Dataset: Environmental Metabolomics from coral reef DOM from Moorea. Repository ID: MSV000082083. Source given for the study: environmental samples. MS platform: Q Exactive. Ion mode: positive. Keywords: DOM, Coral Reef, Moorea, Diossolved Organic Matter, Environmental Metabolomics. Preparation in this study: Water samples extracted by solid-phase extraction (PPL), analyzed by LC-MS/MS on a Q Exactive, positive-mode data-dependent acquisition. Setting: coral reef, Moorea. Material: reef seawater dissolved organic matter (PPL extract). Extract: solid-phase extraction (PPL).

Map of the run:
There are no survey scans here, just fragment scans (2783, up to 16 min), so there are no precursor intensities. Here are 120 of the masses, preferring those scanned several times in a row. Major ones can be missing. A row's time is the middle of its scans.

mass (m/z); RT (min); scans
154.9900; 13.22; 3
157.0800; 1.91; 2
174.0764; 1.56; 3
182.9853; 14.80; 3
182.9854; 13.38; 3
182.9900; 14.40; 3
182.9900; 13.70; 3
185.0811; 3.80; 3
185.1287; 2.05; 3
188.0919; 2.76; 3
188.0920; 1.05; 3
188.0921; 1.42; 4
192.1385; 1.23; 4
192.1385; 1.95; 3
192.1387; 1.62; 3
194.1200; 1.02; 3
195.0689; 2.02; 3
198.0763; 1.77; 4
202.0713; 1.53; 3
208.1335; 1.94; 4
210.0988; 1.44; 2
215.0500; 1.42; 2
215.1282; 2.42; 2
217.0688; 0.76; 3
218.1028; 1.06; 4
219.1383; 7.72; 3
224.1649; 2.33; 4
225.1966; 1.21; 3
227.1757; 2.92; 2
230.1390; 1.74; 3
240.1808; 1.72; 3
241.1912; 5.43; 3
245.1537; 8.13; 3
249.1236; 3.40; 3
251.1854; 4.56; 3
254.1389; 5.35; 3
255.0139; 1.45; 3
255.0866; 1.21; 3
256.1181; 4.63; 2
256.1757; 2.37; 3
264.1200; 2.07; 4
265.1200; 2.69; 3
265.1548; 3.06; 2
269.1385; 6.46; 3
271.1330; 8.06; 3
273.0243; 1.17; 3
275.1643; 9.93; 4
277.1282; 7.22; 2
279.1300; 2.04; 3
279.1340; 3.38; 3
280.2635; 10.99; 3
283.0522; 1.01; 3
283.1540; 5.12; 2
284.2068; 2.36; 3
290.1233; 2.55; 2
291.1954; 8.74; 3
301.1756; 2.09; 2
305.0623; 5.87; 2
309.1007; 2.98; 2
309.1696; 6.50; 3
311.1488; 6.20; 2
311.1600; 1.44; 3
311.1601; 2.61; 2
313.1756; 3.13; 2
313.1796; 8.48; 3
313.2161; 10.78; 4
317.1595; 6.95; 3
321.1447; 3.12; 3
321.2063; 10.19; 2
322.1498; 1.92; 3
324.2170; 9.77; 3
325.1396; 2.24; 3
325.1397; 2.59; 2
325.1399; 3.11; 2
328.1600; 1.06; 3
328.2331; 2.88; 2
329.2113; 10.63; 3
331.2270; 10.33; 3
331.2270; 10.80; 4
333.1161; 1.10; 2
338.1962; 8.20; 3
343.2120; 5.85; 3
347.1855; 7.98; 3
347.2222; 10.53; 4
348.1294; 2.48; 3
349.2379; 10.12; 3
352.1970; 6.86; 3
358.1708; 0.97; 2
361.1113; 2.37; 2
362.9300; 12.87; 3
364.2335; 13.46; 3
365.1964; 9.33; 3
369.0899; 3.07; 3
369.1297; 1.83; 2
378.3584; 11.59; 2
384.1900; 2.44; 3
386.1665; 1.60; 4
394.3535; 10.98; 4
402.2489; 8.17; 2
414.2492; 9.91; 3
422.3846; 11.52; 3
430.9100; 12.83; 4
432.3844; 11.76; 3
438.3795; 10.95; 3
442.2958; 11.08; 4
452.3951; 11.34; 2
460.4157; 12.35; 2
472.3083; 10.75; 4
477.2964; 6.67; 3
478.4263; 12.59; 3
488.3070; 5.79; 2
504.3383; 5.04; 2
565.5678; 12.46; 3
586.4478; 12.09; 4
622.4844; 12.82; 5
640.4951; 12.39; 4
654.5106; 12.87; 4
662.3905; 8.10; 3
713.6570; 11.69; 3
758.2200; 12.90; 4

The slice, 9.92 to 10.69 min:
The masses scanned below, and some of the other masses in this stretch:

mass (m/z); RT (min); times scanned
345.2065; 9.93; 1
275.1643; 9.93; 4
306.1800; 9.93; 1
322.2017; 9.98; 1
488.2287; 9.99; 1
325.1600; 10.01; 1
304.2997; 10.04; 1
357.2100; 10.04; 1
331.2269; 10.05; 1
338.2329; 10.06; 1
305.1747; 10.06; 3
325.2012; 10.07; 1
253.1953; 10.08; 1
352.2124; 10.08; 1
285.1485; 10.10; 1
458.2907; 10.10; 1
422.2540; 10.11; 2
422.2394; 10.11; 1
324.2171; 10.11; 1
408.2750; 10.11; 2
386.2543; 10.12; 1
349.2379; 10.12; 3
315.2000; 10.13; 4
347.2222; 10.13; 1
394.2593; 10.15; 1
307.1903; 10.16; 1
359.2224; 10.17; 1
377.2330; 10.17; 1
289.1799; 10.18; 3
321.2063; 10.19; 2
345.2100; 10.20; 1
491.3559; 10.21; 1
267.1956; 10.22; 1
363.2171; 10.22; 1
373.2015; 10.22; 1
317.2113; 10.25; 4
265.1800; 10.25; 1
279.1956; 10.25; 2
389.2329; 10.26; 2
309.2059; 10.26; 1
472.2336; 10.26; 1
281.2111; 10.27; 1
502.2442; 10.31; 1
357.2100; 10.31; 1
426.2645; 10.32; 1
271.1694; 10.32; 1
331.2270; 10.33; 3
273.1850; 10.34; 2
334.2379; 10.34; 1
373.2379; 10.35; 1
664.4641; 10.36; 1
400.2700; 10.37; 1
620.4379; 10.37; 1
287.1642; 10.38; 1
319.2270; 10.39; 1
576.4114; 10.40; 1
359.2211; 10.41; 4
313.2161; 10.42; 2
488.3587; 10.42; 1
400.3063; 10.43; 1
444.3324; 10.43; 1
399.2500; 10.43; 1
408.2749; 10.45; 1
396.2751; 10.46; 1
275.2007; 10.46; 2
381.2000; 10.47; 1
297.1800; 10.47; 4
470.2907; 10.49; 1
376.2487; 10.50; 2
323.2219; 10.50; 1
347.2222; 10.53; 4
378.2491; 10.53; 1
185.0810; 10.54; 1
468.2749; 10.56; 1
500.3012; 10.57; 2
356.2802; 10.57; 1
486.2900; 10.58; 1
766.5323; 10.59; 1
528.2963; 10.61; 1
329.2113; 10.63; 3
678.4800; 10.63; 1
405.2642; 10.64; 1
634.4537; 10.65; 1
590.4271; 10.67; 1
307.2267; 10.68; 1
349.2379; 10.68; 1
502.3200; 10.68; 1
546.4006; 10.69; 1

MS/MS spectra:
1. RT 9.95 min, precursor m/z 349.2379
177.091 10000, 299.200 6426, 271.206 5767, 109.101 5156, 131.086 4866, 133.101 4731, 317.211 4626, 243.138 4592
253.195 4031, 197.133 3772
C21H33O4+; most likely C21H32O4 as [M+H]+. No structure assigned. Confidence 0.83.
Peak formulas, by exact mass: 317.211 C20H29O3+ (CH4O lost) | 299.200 C20H27O2+ | 271.206 C19H27O+ (C2H6O3 lost) | 253.195 C19H25+ | 177.091 C11H13O2+ (C10H20O2 lost) | 133.101 C10H13+ | 109.101 C8H13+

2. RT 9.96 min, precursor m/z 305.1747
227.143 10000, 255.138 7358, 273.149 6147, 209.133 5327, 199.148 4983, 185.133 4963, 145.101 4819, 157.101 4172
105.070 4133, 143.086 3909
Composition C18H25O4+; not identified further. Confidence 1.00.
Peak formulas, by exact mass: 273.149 C17H21O3+ (CH4O lost) | 255.138 C17H19O2+ | 227.143 C16H19O+ (C2H6O3 lost) | 209.133 C16H17+ | 199.148 C15H19+ (C3H6O4 lost) | 185.133 C14H17+ (C4H8O4 lost) | 157.101 C12H13+ (C6H12O4 lost) | 143.086 C11H11+ (C7H14O4 lost) | 105.070 C8H9+

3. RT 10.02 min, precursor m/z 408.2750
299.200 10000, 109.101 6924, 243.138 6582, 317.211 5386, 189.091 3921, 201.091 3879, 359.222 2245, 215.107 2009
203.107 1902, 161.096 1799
C23H38NO5+; most likely C23H34O5 as [M+NH4]+. No structure assigned. Confidence 0.97.
Peak formulas, by exact mass: 359.222 C22H31O4+ | 317.211 C20H29O3+ (C3H9NO2 lost) | 299.200 C20H27O2+ | 215.107 C14H15O2+ | 203.107 C13H15O2+ | 201.091 C13H13O2+ | 189.091 C12H13O2+ | 161.096 C11H13O+ | 109.101 C8H13+

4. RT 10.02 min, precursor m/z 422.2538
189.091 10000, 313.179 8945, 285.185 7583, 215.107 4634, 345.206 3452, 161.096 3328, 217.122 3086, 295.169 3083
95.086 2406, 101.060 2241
C23H36NO6+; most likely C23H32O6 as [M+NH4]+. No structure assigned. Confidence 0.99.
Peak formulas, by exact mass: 345.206 C21H29O4+ (C2H7NO2 lost) | 313.179 C20H25O3+ | 295.169 C20H23O2+ | 285.185 C19H25O2+ (C4H11NO4 lost) | 217.122 C14H17O2+ | 215.107 C14H15O2+ | 189.091 C12H13O2+ | 161.096 C11H13O+ | 101.060 C5H9O2+ | 95.086 C7H11+

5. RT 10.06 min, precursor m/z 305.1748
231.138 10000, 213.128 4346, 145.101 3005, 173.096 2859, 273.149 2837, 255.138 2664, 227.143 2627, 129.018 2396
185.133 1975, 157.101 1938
Composition C18H25O4+; not identified further. Confidence 0.97.
Peak formulas, by exact mass: 273.149 C17H21O3+ (CH4O lost) | 255.138 C17H19O2+ | 231.138 C15H19O2+ (C3H6O2 lost) | 227.143 C16H19O+ (C2H6O3 lost) | 213.128 C15H17O+ (C3H8O3 lost) | 185.133 C14H17+ (C4H8O4 lost) | 173.096 C12H13O+ (C6H12O3 lost) | 157.101 C12H13+ (C6H12O4 lost) | 129.018 C5H5O4+ (C13H20 lost)

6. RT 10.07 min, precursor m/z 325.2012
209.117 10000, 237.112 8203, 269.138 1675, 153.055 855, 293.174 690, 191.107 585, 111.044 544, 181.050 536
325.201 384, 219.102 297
Tentative composition C18H29O5+. Confidence 0.84.
Peak formulas, by exact mass: 325.201 C18H29O5+ (precursor) | 293.174 C17H25O4+ (CH4O lost) | 269.138 C14H21O5+ (C4H8 lost) | 237.112 C13H17O4+ (C5H12O lost) | 209.117 C12H17O3+ (C6H12O2 lost) | 191.107 C12H15O2+ (C6H14O3 lost) | 181.050 C9H9O4+ (C9H20O lost) | 153.055 C8H9O3+ (C10H20O2 lost) | 111.044 C6H7O2+

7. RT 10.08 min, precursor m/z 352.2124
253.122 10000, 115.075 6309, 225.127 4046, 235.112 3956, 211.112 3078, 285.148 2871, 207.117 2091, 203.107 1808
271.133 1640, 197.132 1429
C19H30NO5+; most likely C19H26O5 as [M+NH4]+. No structure assigned. Confidence 0.92.
Peak formulas, by exact mass: 285.148 C18H21O3+ | 271.133 C17H19O3+ | 253.122 C17H17O2+ | 235.112 C17H15O+ | 225.127 C16H17O+ | 207.117 C16H15+ | 203.107 C13H15O2+ (C6H15NO3 lost) | 115.075 C6H11O2+

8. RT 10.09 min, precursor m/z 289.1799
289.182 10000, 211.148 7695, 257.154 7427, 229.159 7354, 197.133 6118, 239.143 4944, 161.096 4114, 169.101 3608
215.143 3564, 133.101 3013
Composition C18H25O3+; not identified further. Confidence 1.00.
Peak formulas, by exact mass: 289.182 C18H25O3+ (precursor) | 257.154 C17H21O2+ (CH4O lost) | 239.143 C17H19O+ | 229.159 C16H21O+ (C2H4O2 lost) | 215.143 C15H19O+ (C3H6O2 lost) | 211.148 C16H19+ (C2H6O3 lost) | 197.133 C15H17+ (C3H8O3 lost) | 169.101 C13H13+ (C5H12O3 lost) | 161.096 C11H13O+ (C7H12O2 lost) | 133.101 C10H13+ (C8H12O3 lost)

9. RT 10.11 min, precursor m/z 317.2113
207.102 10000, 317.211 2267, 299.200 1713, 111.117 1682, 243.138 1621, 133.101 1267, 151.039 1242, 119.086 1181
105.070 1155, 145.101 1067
Composition C20H29O3+; not identified further. Confidence 1.00.
Peak formulas, by exact mass: 317.211 C20H29O3+ (precursor) | 299.200 C20H27O2+ (H2O lost) | 243.138 C16H19O2+ (C4H10O lost) | 207.102 C12H15O3+ (C8H14 lost) | 151.039 C8H7O3+ (C12H22 lost) | 133.101 C10H13+ (C10H16O3 lost) | 119.086 C9H11+ (C11H18O3 lost) | 111.117 C8H15+ | 105.070 C8H9+

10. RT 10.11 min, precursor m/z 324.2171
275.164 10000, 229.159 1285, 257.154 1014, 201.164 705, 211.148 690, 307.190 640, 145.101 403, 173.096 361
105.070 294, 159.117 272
Composition C18H30NO4+; not identified further. Confidence 1.00.
Peak formulas, by exact mass: 307.190 C18H27O4+ (NH3 lost) | 275.164 C17H23O3+ | 257.154 C17H21O2+ | 229.159 C16H21O+ | 211.148 C16H19+ | 201.164 C15H21+ (C3H9NO4 lost)

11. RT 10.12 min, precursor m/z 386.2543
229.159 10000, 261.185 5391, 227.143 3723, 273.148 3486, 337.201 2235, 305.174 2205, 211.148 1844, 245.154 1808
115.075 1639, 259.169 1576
C20H36NO6+; most likely C20H32O6 as [M+NH4]+. No structure assigned. This scan alone may not settle the call. Confidence 0.90.
Peak formulas, by exact mass: 337.201 C19H29O5+ | 305.174 C18H25O4+ | 273.148 C17H21O3+ | 261.185 C17H25O2+ | 259.169 C17H23O2+ | 211.148 C16H19+ | 115.075 C6H11O2+

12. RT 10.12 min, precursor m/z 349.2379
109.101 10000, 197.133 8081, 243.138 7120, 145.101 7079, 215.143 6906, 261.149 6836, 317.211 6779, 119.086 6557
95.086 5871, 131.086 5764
Composition C21H33O4+; not identified further. Confidence 1.00.
Peak formulas, by exact mass: 317.211 C20H29O3+ (CH4O lost) | 261.149 C16H21O3+ (C5H12O lost) | 215.143 C15H19O+ (C6H14O3 lost) | 119.086 C9H11+ | 109.101 C8H13+ | 95.086 C7H11+

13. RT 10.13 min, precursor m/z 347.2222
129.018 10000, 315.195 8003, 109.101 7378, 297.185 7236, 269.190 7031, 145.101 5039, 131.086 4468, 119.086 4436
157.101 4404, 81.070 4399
C21H31O4+; most likely C21H30O4 as [M+H]+. No structure assigned. Confidence 0.72.
Peak formulas, by exact mass: 315.195 C20H27O3+ (CH4O lost) | 297.185 C20H25O2+ | 269.190 C19H25O+ (C2H6O3 lost) | 157.101 C12H13+ (C9H18O4 lost) | 129.018 C5H5O4+ | 119.086 C9H11+ | 109.101 C8H13+ | 81.070 C6H9+

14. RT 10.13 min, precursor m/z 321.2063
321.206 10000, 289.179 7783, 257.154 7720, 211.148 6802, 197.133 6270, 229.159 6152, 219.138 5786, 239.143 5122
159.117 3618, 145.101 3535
Composition C19H29O4+; not identified further. Confidence 1.00.
Peak formulas, by exact mass: 321.206 C19H29O4+ (precursor) | 289.179 C18H25O3+ (CH4O lost) | 257.154 C17H21O2+ | 239.143 C17H19O+ | 229.159 C16H21O+ (C3H8O3 lost) | 219.138 C14H19O2+ (C5H10O2 lost) | 211.148 C16H19+ | 159.117 C12H15+ (C7H14O4 lost)

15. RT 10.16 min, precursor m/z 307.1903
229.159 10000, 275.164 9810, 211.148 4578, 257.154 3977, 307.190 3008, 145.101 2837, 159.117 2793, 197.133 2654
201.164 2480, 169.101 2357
C18H27O4+; most likely C18H26O4 as [M+H]+. No structure assigned. Confidence 0.90.
Peak formulas, by exact mass: 307.190 C18H27O4+ (precursor) | 275.164 C17H23O3+ (CH4O lost) | 257.154 C17H21O2+ | 229.159 C16H21O+ (C2H6O3 lost) | 211.148 C16H19+ | 201.164 C15H21+ (C3H6O4 lost) | 197.133 C15H17+ | 159.117 C12H15+ (C6H12O4 lost)

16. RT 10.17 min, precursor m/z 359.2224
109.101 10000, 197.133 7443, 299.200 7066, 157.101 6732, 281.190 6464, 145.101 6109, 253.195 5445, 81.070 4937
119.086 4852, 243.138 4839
Composition C22H31O4+; not identified further. Confidence 1.00.
Peak formulas, by exact mass: 299.200 C20H27O2+ (C2H4O2 lost) | 281.190 C20H25O+ (C2H6O3 lost) | 253.195 C19H25+ (C3H6O4 lost) | 243.138 C16H19O2+ (C6H12O2 lost) | 197.133 C15H17+ (C7H14O4 lost) | 157.101 C12H13+ | 119.086 C9H11+ | 109.101 C8H13+ | 81.070 C6H9+

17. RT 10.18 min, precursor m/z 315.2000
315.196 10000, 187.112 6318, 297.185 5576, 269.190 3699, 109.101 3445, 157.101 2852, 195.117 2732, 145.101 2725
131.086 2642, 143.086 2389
Probably not a sample metabolite as such: calcium adduct ion, CaC16H34NCl+. Confidence 0.51.

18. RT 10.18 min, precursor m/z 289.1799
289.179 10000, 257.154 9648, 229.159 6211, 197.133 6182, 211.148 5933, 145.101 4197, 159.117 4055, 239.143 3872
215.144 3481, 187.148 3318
Composition C18H25O3+; not identified further. Confidence 1.00.
Peak formulas, by exact mass: 289.179 C18H25O3+ (precursor) | 257.154 C17H21O2+ (CH4O lost) | 239.143 C17H19O+ | 229.159 C16H21O+ (C2H4O2 lost) | 215.144 C15H19O+ (C3H6O2 lost) | 211.148 C16H19+ (C2H6O3 lost) | 197.133 C15H17+ (C3H8O3 lost) | 187.148 C14H19+ (C4H6O3 lost) | 159.117 C12H15+ (C6H10O3 lost)

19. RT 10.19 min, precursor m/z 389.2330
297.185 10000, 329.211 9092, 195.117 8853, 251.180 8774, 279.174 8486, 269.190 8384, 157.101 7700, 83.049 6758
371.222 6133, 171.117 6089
Level 3: related to the [M+H-H2O]+ ion of flexicanlin A, C=C1C(=O)C23C(O)CC4C(C)(C)CCCC4(COC(C)=O)C2C(O)CC1C3O, with +CH2 (+14.0157 Da). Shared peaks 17, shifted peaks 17. Ion formula C23H33O5+. The link is tentative.
Peak formulas, by exact mass: 371.222 C23H31O4+ (H2O lost) | 329.211 C21H29O3+ (C2H4O2 lost) | 297.185 C20H25O2+ (C3H8O3 lost) | 279.174 C20H23O+ | 269.190 C19H25O+ (C4H8O4 lost) | 251.180 C19H23+ (C4H10O5 lost) | 195.117 C15H15+ (C8H18O5 lost) | 171.117 C13H15+ | 157.101 C12H13+

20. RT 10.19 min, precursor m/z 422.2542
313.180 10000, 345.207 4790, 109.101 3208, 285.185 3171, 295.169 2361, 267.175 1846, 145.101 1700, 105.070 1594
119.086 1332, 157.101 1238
C23H36NO6+; most likely C23H32O6 as [M+NH4]+. No structure assigned. Confidence 0.99. Class: Prenol lipids.
Peak formulas, by exact mass: 345.207 C21H29O4+ (C2H7NO2 lost) | 313.180 C20H25O3+ | 295.169 C20H23O2+ | 285.185 C19H25O2+ (C4H11NO4 lost) | 157.101 C12H13+ | 119.086 C9H11+ | 109.101 C8H13+ | 105.070 C8H9+

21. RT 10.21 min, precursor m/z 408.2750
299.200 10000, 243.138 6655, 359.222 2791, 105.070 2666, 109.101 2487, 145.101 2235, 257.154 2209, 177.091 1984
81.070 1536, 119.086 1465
C23H38NO5+; most likely C23H34O5 as [M+NH4]+. No structure assigned. Confidence 1.00.
Peak formulas, by exact mass: 359.222 C22H31O4+ | 299.200 C20H27O2+ | 177.091 C11H13O2+ | 119.086 C9H11+ | 109.101 C8H13+ | 105.070 C8H9+ | 81.070 C6H9+

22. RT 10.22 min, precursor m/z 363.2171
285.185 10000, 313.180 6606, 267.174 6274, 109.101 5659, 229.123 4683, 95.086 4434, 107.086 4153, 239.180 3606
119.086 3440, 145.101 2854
C21H31O5+; most likely C21H30O5 as [M+H]+. No structure assigned. Confidence 0.86.
Peak formulas, by exact mass: 313.180 C20H25O3+ | 285.185 C19H25O2+ (C2H6O3 lost) | 267.174 C19H23O+ | 239.180 C18H23+ (C3H8O5 lost) | 229.123 C15H17O2+ (C6H14O3 lost) | 119.086 C9H11+ | 109.101 C8H13+ | 107.086 C8H11+ | 95.086 C7H11+

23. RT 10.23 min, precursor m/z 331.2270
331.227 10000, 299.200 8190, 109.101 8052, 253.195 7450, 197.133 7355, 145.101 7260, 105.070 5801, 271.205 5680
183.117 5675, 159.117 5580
Composition C21H31O3+; not identified further. Confidence 1.00.
Peak formulas, by exact mass: 331.227 C21H31O3+ (precursor) | 299.200 C20H27O2+ (CH4O lost) | 271.205 C19H27O+ (C2H4O2 lost) | 253.195 C19H25+ (C2H6O3 lost) | 197.133 C15H17+ (C6H14O3 lost) | 183.117 C14H15+ (C7H16O3 lost) | 159.117 C12H15+ (C9H16O3 lost) | 109.101 C8H13+ | 105.070 C8H9+

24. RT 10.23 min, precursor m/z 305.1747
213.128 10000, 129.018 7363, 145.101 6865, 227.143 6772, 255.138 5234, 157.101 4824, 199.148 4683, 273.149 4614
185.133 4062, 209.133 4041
Tentative composition C18H25O4+. Confidence 0.66.
Peak formulas, by exact mass: 273.149 C17H21O3+ (CH4O lost) | 255.138 C17H19O2+ | 227.143 C16H19O+ (C2H6O3 lost) | 213.128 C15H17O+ (C3H8O3 lost) | 209.133 C16H17+ | 199.148 C15H19+ (C3H6O4 lost) | 185.133 C14H17+ (C4H8O4 lost) | 157.101 C12H13+ (C6H12O4 lost) | 129.018 C5H5O4+ (C13H20 lost)

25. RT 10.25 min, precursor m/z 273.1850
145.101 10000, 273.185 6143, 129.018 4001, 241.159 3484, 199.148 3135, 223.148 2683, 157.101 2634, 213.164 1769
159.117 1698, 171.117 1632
Composition C18H25O2+; not identified further. Confidence 0.96.
Peak formulas, by exact mass: 273.185 C18H25O2+ (precursor) | 241.159 C17H21O+ (CH4O lost) | 223.148 C17H19+ | 213.164 C16H21+ (C2H4O2 lost) | 199.148 C15H19+ (C3H6O2 lost) | 171.117 C13H15+ (C5H10O2 lost) | 159.117 C12H15+ (C6H10O2 lost) | 157.101 C12H13+ (C6H12O2 lost)

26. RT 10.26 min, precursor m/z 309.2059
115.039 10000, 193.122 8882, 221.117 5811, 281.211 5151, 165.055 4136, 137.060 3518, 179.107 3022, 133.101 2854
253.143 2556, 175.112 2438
Composition C18H29O4+; not identified further. Confidence 1.00.
Peak formulas, by exact mass: 281.211 C17H29O3+ (CO lost) | 253.143 C14H21O4+ (C4H8 lost) | 221.117 C13H17O3+ (C5H12O lost) | 193.122 C12H17O2+ (C6H12O2 lost) | 179.107 C11H15O2+ (C7H14O2 lost) | 175.112 C12H15O+ (C6H14O3 lost) | 165.055 C9H9O3+ (C9H20O lost) | 137.060 C8H9O2+ (C10H20O2 lost) | 133.101 C10H13+ (C8H16O4 lost) | 115.039 C5H7O3+ (C13H22O lost)

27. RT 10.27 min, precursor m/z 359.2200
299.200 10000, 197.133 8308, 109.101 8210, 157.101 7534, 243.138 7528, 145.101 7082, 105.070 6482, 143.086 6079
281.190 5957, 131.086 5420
Low-mass fragments fit 157.101 C12H13+, 143.086 C11H11+, 109.101 C8H13+, 105.070 C8H9+. Formula candidates: C20H32NaO4+ 0.09. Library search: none.

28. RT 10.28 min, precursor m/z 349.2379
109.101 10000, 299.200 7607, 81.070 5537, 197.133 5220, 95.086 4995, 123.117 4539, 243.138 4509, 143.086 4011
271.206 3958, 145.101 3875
Composition C21H33O4+; not identified further. Confidence 1.00.
Peak formulas, by exact mass: 299.200 C20H27O2+ | 271.206 C19H27O+ (C2H6O3 lost) | 143.086 C11H11+ | 123.117 C9H15+ | 109.101 C8H13+ | 95.086 C7H11+ | 81.070 C6H9+

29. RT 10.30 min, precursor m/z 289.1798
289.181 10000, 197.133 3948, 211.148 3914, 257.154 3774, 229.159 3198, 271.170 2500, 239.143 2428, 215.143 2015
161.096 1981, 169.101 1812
Composition C18H25O3+; not identified further. Confidence 1.00.
Peak formulas, by exact mass: 289.181 C18H25O3+ (precursor) | 271.170 C18H23O2+ (H2O lost) | 257.154 C17H21O2+ (CH4O lost) | 239.143 C17H19O+ | 229.159 C16H21O+ (C2H4O2 lost) | 215.143 C15H19O+ (C3H6O2 lost) | 211.148 C16H19+ (C2H6O3 lost) | 197.133 C15H17+ (C3H8O3 lost) | 169.101 C13H13+ (C5H12O3 lost) | 161.096 C11H13O+ (C7H12O2 lost)

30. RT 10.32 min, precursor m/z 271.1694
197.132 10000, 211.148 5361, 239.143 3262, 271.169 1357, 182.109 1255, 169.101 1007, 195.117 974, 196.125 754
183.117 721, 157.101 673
Composition C18H23O2+; not identified further. Confidence 1.00.
Peak formulas, by exact mass: 271.169 C18H23O2+ (precursor) | 239.143 C17H19O+ (CH4O lost) | 211.148 C16H19+ (C2H4O2 lost) | 197.132 C15H17+ (C3H6O2 lost) | 195.117 C15H15+ (C3H8O2 lost) | 183.117 C14H15+ (C4H8O2 lost) | 182.109 C14H14+• | 169.101 C13H13+ (C5H10O2 lost) | 157.101 C12H13+ (C6H10O2 lost)

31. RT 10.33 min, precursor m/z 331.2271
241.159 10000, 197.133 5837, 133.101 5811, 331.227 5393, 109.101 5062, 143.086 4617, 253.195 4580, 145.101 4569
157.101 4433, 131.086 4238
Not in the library, but it fragments like Dehydroepiandrosterone (CC12CCC3C(CC=C4CC(O)CCC43C)C1CCC2=O) offset by +42.0106 = +C2H2O. 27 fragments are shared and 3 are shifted. That gives C21H30O3 ([M+H]+). Treat the relationship as a lead only.
Peak formulas, by exact mass: 331.227 C21H31O3+ (precursor) | 253.195 C19H25+ (C2H6O3 lost) | 241.159 C17H21O+ (C4H10O2 lost) | 197.133 C15H17+ (C6H14O3 lost) | 157.101 C12H13+ (C9H18O3 lost) | 143.086 C11H11+ (C10H20O3 lost) | 133.101 C10H13+ (C11H18O3 lost) | 109.101 C8H13+

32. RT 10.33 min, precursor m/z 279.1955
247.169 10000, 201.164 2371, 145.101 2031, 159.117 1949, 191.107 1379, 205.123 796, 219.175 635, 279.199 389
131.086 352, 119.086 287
Composition C17H27O3+; not identified further. Confidence 1.00.
Peak formulas, by exact mass: 279.199 C17H27O3+ (precursor) | 247.169 C16H23O2+ (CH4O lost) | 219.175 C15H23O+ (C2H4O2 lost) | 205.123 C13H17O2+ (C4H10O lost) | 201.164 C15H21+ (C2H6O3 lost) | 191.107 C12H15O2+ (C5H12O lost) | 159.117 C12H15+ (C5H12O3 lost)

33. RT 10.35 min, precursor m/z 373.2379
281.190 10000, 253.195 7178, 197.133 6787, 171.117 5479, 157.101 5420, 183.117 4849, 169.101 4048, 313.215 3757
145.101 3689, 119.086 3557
Composition C23H33O4+; not identified further. Confidence 1.00.
Peak formulas, by exact mass: 281.190 C20H25O+ (C3H8O3 lost) | 253.195 C19H25+ (C4H8O4 lost) | 197.133 C15H17+ (C8H16O4 lost) | 183.117 C14H15+ (C9H18O4 lost) | 171.117 C13H15+ | 169.101 C13H13+ | 157.101 C12H13+ | 119.086 C9H11+

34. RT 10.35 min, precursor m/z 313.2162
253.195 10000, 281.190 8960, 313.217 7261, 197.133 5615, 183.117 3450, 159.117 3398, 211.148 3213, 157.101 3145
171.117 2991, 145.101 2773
Composition C21H29O2+; not identified further. Confidence 1.00.
Peak formulas, by exact mass: 313.217 C21H29O2+ (precursor) | 281.190 C20H25O+ (CH4O lost) | 253.195 C19H25+ (C2H4O2 lost) | 211.148 C16H19+ (C5H10O2 lost) | 197.133 C15H17+ (C6H12O2 lost) | 183.117 C14H15+ (C7H14O2 lost) | 171.117 C13H15+ (C8H14O2 lost) | 159.117 C12H15+ (C9H14O2 lost) | 157.101 C12H13+ (C9H16O2 lost)

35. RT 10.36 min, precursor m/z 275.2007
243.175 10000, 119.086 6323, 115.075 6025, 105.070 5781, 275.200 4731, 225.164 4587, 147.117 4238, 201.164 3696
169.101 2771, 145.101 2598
Composition C18H27O2+; not identified further. Confidence 1.00.
Peak formulas, by exact mass: 275.200 C18H27O2+ (precursor) | 243.175 C17H23O+ (CH4O lost) | 225.164 C17H21+ | 201.164 C15H21+ (C3H6O2 lost) | 147.117 C11H15+ (C7H12O2 lost) | 119.086 C9H11+ (C9H16O2 lost) | 115.075 C6H11O2+ (C12H16 lost) | 105.070 C8H9+ (C10H18O2 lost)

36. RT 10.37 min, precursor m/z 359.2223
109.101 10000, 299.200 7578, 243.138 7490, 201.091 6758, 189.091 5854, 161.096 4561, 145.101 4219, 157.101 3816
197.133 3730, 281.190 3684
Composition C22H31O4+; not identified further. Confidence 1.00.
Peak formulas, by exact mass: 299.200 C20H27O2+ (C2H4O2 lost) | 281.190 C20H25O+ (C2H6O3 lost) | 243.138 C16H19O2+ (C6H12O2 lost) | 201.091 C13H13O2+ (C9H18O2 lost) | 197.133 C15H17+ (C7H14O4 lost) | 189.091 C12H13O2+ (C10H18O2 lost) | 161.096 C11H13O+ (C11H18O3 lost) | 157.101 C12H13+ | 109.101 C8H13+

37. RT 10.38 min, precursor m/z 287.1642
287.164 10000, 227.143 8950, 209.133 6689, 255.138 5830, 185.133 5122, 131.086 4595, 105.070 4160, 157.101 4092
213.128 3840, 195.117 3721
Composition C18H23O3+; not identified further. Confidence 1.00.
Peak formulas, by exact mass: 287.164 C18H23O3+ (precursor) | 255.138 C17H19O2+ (CH4O lost) | 227.143 C16H19O+ (C2H4O2 lost) | 213.128 C15H17O+ (C3H6O2 lost) | 209.133 C16H17+ (C2H6O3 lost) | 195.117 C15H15+ (C3H8O3 lost) | 185.133 C14H17+ (C4H6O3 lost) | 157.101 C12H13+ (C6H10O3 lost) | 105.070 C8H9+ (C10H14O3 lost)

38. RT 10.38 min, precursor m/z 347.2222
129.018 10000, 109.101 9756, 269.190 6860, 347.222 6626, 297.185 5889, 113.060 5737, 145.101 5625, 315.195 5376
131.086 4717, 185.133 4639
C21H31O4+; most likely C21H30O4 as [M+H]+. No structure assigned. Confidence 0.71.
Peak formulas, by exact mass: 347.222 C21H31O4+ (precursor) | 315.195 C20H27O3+ (CH4O lost) | 297.185 C20H25O2+ | 269.190 C19H25O+ (C2H6O3 lost) | 185.133 C14H17+ (C7H14O4 lost) | 129.018 C5H5O4+ | 113.060 C6H9O2+ | 109.101 C8H13+

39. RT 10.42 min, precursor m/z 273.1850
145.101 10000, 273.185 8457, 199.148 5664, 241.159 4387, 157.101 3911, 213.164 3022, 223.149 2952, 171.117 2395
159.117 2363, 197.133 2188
Composition C18H25O2+; not identified further. Confidence 0.96.
Peak formulas, by exact mass: 273.185 C18H25O2+ (precursor) | 241.159 C17H21O+ (CH4O lost) | 223.149 C17H19+ | 213.164 C16H21+ (C2H4O2 lost) | 199.148 C15H19+ (C3H6O2 lost) | 197.133 C15H17+ (C3H8O2 lost) | 171.117 C13H15+ (C5H10O2 lost) | 159.117 C12H15+ (C6H10O2 lost) | 157.101 C12H13+ (C6H12O2 lost)

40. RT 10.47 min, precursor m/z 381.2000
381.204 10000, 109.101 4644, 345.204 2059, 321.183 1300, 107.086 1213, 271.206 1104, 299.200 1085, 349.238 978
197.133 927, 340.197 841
Low-mass fragments fit 109.101 C8H13+, 107.086 C8H11+. Formula: undetermined. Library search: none.

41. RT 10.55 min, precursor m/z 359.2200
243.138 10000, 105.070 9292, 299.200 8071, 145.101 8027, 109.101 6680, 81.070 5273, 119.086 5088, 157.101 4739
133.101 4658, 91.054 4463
Low-mass fragments fit 157.101 C12H13+, 133.101 C10H13+, 119.086 C9H11+, 109.101 C8H13+, 105.070 C8H9+, 91.054 C7H7+, 81.070 C6H9+. Formula: undetermined. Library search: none.

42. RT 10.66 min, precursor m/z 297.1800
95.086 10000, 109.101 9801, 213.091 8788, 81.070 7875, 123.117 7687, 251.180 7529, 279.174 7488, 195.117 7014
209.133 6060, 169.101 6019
Low-mass fragments fit 123.117 C9H15+, 109.101 C8H13+, 95.086 C7H11+, 81.070 C6H9+. Formula: undetermined. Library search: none.

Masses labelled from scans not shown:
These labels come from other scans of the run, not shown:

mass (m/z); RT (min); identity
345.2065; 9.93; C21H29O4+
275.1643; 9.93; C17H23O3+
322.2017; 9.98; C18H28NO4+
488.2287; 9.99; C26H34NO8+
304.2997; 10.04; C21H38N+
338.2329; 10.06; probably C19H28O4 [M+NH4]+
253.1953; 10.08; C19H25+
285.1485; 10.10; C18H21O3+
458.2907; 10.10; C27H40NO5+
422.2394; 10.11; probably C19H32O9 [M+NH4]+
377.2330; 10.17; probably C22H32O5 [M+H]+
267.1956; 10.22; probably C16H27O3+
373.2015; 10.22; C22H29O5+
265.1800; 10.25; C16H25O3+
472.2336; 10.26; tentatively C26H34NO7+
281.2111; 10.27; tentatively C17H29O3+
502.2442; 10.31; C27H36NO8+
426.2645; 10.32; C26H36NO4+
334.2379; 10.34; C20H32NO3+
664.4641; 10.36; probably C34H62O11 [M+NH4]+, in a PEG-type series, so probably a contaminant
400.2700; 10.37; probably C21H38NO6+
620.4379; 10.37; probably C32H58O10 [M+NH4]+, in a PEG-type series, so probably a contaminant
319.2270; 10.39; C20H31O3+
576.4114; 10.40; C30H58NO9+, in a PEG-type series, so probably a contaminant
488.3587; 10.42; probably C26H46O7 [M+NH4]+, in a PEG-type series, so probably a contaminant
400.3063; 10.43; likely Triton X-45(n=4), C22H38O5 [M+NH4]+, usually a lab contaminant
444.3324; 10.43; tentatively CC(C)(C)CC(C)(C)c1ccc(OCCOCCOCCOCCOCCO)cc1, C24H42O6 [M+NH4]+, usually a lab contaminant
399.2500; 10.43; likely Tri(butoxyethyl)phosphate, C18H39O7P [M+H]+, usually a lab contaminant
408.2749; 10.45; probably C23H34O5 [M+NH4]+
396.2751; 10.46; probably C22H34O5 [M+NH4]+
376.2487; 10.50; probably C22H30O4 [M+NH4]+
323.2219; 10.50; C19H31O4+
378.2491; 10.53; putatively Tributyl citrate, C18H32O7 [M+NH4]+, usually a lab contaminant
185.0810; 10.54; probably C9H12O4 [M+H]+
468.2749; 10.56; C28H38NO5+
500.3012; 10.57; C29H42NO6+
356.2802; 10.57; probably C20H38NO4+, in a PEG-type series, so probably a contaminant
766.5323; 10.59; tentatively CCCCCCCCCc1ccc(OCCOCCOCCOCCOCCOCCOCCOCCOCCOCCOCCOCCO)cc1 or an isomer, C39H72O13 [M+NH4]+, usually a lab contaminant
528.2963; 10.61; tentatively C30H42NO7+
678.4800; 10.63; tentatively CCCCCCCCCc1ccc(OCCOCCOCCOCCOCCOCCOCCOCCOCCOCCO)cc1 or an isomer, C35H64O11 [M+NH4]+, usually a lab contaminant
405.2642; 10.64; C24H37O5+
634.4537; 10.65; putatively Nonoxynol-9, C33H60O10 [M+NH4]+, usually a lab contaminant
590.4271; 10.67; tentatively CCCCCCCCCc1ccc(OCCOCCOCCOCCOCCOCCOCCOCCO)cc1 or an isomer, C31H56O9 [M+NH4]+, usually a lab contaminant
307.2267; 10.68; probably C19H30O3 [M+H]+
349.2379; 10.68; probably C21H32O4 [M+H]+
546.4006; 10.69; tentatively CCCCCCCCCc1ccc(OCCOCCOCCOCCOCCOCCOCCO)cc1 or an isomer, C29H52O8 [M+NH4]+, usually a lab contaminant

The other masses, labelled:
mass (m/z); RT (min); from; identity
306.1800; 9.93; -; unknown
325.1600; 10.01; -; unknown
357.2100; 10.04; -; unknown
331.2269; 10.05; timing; probably [M+H-H2O]+ of the molecule that gives 349.2379 (C21H32O4)
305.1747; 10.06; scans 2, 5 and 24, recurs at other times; C18H25O4+ (perhaps background, or a peak's tail)
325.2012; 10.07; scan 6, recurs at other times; tentatively C18H29O5+ (perhaps background, or a peak's tail)
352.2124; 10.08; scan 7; probably C19H26O5 [M+NH4]+
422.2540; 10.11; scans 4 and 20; probably C23H32O6 [M+NH4]+
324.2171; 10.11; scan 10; C18H30NO4+
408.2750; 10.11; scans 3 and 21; probably C23H34O5 [M+NH4]+
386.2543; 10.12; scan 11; probably C20H32O6 [M+NH4]+
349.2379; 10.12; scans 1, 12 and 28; probably C21H32O4 [M+H]+
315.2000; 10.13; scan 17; probably a calcium adduct ion
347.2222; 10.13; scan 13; probably C21H30O4 [M+H]+
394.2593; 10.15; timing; probably [M+NH4]+ of the molecule that gives 377.2330 (C22H32O5)
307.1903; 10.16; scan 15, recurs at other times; probably C18H26O4 [M+H]+ (perhaps background, or a peak's tail)
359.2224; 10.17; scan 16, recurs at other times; C22H31O4+ (perhaps background, or a peak's tail)
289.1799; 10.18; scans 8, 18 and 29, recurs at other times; C18H25O3+ (perhaps background, or a peak's tail)
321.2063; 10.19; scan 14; C19H29O4+
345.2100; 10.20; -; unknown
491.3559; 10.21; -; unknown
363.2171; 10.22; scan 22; probably C21H30O5 [M+H]+
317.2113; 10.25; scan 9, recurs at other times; C20H29O3+ (perhaps background, or a peak's tail)
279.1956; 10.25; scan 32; C17H27O3+
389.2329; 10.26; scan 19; C23H33O5+
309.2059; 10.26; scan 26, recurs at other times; C18H29O4+ (perhaps background, or a peak's tail)
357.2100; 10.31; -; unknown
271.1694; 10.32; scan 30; C18H23O2+
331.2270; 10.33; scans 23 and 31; probably C21H30O3 [M+H]+
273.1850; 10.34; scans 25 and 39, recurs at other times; C18H25O2+ (perhaps background, or a peak's tail)
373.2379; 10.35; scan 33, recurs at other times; C23H33O4+ (perhaps background, or a peak's tail)
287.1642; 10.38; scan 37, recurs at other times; C18H23O3+ (perhaps background, or a peak's tail)
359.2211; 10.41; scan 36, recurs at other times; C22H31O4+ (perhaps background, or a peak's tail)
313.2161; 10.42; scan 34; C21H29O2+
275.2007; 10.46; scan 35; C18H27O2+
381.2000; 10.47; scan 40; unknown
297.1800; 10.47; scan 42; unknown
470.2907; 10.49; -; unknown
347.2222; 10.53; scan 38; probably C21H30O4 [M+H]+
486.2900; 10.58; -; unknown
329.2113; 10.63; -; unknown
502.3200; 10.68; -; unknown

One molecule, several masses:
- At 10.12 min, 2 masses probably come from one molecule, C21H32O4: 349.2379 [M+H]+ and 331.2269 [M+H-H2O]+.
- At 10.17 min, 2 masses probably come from one molecule, C22H32O5: 377.2330 [M+H]+ and 394.2593 [M+NH4]+.